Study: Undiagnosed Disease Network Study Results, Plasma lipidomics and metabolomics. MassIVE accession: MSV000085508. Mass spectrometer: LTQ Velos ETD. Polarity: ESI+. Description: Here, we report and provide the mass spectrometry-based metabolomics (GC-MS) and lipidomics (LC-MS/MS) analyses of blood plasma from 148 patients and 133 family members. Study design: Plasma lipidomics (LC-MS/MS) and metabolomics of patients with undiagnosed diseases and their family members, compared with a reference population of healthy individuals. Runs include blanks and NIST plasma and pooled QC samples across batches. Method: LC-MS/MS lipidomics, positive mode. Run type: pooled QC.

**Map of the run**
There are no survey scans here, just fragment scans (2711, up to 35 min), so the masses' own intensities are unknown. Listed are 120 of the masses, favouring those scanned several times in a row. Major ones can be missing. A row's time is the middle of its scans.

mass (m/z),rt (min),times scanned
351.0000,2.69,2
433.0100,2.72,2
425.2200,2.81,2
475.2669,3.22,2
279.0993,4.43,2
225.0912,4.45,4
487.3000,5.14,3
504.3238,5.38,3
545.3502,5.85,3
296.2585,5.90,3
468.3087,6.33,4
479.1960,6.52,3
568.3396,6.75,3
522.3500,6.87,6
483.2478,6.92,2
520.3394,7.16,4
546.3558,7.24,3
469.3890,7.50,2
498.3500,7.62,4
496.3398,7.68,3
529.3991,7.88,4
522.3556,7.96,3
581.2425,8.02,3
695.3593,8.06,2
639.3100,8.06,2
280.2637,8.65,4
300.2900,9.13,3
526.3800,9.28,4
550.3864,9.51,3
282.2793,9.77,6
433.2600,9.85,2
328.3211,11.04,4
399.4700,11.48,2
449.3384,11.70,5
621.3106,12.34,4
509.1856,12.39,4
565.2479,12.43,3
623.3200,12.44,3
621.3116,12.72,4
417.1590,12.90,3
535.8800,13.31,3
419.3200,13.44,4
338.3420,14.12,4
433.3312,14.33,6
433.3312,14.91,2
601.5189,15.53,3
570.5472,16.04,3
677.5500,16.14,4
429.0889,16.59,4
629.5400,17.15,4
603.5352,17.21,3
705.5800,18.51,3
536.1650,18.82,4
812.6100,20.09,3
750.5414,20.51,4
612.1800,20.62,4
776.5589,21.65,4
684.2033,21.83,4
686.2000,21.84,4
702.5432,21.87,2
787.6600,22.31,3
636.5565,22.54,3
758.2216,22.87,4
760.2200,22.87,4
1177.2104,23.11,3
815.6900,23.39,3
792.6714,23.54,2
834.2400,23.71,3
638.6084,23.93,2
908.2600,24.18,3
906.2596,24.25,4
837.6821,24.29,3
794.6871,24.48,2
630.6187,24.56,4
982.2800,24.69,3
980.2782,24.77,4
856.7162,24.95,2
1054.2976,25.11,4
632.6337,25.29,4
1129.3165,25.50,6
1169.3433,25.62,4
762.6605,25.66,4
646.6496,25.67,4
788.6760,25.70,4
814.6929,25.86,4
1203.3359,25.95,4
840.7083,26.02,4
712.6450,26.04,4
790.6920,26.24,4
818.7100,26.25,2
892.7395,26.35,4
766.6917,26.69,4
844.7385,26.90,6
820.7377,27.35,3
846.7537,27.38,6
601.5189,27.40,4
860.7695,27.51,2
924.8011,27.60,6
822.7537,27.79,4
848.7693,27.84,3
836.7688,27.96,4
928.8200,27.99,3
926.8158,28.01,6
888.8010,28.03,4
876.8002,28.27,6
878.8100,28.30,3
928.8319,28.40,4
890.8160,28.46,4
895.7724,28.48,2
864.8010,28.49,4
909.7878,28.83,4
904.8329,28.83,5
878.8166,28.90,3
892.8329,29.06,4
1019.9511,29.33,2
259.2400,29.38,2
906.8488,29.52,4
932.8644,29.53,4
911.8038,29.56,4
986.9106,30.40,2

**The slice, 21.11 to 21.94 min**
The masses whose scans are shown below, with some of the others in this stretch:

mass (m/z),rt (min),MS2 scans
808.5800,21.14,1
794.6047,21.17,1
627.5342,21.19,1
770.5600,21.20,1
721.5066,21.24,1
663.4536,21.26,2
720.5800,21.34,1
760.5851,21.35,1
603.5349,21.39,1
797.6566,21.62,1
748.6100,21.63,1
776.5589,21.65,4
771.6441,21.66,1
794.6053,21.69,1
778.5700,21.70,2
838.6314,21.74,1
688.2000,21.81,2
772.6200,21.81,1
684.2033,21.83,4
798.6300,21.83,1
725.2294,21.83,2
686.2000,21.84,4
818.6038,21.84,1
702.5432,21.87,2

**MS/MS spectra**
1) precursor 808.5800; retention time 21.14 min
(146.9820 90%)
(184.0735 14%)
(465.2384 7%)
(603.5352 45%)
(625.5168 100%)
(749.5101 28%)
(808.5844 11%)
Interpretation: Likely formula C44H84NO8P ([M+Na]+, ion C44H84NNaO8P+). (p = 0.70). Class: Glycerophospholipids.
Fragment ions: m/z 808.5844 C44H84NNaO8P+ precursor | m/z 749.5101 C41H75NaO8P+ (loss of C3H9N) | m/z 465.2384 C23H39NaO6P+ | m/z 146.9820 C2H5NaO4P+

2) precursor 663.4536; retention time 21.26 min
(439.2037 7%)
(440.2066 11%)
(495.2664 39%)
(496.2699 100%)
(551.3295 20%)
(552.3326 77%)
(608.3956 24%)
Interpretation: [M+H]+ of C42H63O4P, probably Tris(2,4-di-tert-butylphenyl)phosphate, CC(C)(C)c1ccc(OP(=O)(Oc2ccc(C(C)(C)C)cc2C(C)(C)C)Oc2ccc(C(C)(C)C)cc2C(C)(C)C)c(C(C)(C)C)c1.

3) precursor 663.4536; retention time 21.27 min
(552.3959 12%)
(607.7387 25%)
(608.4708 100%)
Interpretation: Composition C42H64O4P+; not identified further. This scan alone may not settle the call. Much of the strong signal is not assigned to this ion.

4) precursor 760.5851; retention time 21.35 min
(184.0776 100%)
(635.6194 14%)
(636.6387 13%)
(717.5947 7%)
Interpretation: Composition C42H83NO8P+; not identified further. Much of the strong signal is not assigned to this ion.

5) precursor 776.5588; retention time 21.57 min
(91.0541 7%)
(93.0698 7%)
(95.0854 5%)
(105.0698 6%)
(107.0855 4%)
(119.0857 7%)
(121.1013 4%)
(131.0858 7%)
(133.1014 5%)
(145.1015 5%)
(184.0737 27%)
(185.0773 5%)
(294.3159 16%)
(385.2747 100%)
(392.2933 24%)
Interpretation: Composition C45H79NO7P+; not identified further. (p = 1.00). Class: Glycerophospholipids.
Fragment ions: m/z 385.2747 C25H37O3+ | m/z 294.3159 C20H40N+ | m/z 184.0737 C5H15NO4P+ | m/z 145.1015 C11H13+ | m/z 133.1014 C10H13+ | m/z 131.0858 C10H11+ | m/z 121.1013 C9H13+ | m/z 119.0857 C9H11+ | m/z 107.0855 C8H11+ | m/z 105.0698 C8H9+ | m/z 95.0854 C7H11+ | m/z 93.0698 C7H9+ | m/z 91.0541 C7H7+

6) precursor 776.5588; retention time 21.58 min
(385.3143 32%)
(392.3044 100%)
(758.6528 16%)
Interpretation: Likely the lipid PE 40:5 (C45H80NO8P, [M+H-H2O]+). (p = 0.72)

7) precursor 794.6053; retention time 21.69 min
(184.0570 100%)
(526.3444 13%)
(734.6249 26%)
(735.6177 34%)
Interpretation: Ion formula probably C46H85NO7P+.

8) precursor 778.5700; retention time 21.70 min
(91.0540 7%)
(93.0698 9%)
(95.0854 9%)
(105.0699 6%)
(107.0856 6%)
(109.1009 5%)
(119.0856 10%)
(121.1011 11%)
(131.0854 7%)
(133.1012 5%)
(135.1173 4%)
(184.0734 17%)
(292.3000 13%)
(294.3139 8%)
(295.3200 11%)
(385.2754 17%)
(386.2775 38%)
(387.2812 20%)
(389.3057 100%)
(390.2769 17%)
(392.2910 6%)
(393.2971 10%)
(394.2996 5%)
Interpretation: Composition C45H81NO7P+; not identified further. (p = 0.96). Class: Glycerophospholipids.
Fragment ions: m/z 392.2910 C20H43NO4P+ | m/z 390.2769 C20H41NO4P+ | m/z 389.3057 C25H41O3+ | m/z 385.2754 C25H37O3+ | m/z 292.3000 C20H38N+ | m/z 184.0734 C5H15NO4P+ | m/z 135.1173 C10H15+ | m/z 133.1012 C10H13+ | m/z 131.0854 C10H11+ | m/z 121.1011 C9H13+ | m/z 119.0856 C9H11+ | m/z 109.1009 C8H13+ | m/z 107.0856 C8H11+ | m/z 105.0699 C8H9+ | m/z 95.0854 C7H11+ | m/z 93.0698 C7H9+ | m/z 91.0540 C7H7+

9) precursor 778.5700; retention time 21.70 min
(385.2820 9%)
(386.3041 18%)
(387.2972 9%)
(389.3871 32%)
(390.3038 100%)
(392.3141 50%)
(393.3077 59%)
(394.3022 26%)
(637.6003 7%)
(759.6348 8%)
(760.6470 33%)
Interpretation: Composition C45H81NO7P+; not identified further. This scan alone may not settle the call.

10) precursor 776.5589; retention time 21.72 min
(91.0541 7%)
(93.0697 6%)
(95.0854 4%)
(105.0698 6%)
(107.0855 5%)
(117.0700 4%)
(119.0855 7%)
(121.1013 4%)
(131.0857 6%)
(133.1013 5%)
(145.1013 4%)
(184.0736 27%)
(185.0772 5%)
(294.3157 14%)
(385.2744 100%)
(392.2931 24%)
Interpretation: Composition C45H79NO7P+; not identified further. (p = 1.00). Class: Glycerophospholipids.
Fragment ions: m/z 385.2744 C25H37O3+ | m/z 294.3157 C20H40N+ | m/z 184.0736 C5H15NO4P+ | m/z 145.1013 C11H13+ | m/z 133.1013 C10H13+ | m/z 131.0857 C10H11+ | m/z 121.1013 C9H13+ | m/z 119.0855 C9H11+ | m/z 117.0700 C9H9+ | m/z 107.0855 C8H11+ | m/z 105.0698 C8H9+ | m/z 95.0854 C7H11+ | m/z 93.0697 C7H9+ | m/z 91.0541 C7H7+

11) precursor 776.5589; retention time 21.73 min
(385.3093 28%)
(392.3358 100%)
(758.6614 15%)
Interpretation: Ion formula probably C45H79NO7P+.

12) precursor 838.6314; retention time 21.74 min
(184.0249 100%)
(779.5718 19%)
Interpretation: Likely the lipid PC 40:4 (C48H88NO8P, [M+H]+). This scan alone may not settle the call. (p = 0.72).
Fragment ions: m/z 184.0249 C7H6NO5+

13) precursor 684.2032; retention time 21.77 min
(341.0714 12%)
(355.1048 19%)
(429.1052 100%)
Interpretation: Reads as siloxane background ion. This scan alone may not settle the call. (p = 0.93)

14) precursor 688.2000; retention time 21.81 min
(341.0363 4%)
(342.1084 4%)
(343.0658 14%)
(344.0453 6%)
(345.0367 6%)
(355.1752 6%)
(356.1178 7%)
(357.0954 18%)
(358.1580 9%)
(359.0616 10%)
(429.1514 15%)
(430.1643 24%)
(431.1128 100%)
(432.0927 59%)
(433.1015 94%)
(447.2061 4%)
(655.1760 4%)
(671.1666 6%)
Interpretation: Candidate ion formulas, none certain: C29H39NO16P+, score 0.15.

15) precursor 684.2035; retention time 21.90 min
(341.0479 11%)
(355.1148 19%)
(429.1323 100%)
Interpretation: Reads as siloxane background ion. This scan alone may not settle the call. (p = 0.93)

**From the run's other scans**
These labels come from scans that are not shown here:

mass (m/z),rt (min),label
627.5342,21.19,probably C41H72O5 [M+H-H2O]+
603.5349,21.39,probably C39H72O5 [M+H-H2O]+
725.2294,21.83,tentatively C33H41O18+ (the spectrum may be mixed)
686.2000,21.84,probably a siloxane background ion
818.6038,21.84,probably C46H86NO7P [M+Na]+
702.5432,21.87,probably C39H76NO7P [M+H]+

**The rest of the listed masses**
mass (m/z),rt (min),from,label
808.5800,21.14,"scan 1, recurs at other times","probably C44H84NO8P [M+Na]+ (perhaps background, or a peak's tail)"
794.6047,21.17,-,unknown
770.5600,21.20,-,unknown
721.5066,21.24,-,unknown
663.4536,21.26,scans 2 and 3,"likely Tris(2,4-di-tert-butylphenyl)phosphate, C42H63O4P [M+H]+, usually a lab contaminant"
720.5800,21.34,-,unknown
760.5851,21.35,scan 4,probably C42H83NO8P+ (the spectrum may be mixed)
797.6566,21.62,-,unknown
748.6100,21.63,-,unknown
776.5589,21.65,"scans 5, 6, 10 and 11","likely PE 40:5, C45H80NO8P [M+H-H2O]+"
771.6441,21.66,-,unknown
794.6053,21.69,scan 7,tentatively C46H85NO7P+
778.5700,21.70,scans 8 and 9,C45H81NO7P+
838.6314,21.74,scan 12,"likely PC 40:4, C48H88NO8P [M+H]+"
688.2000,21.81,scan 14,unknown
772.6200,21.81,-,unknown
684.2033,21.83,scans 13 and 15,probably a siloxane background ion
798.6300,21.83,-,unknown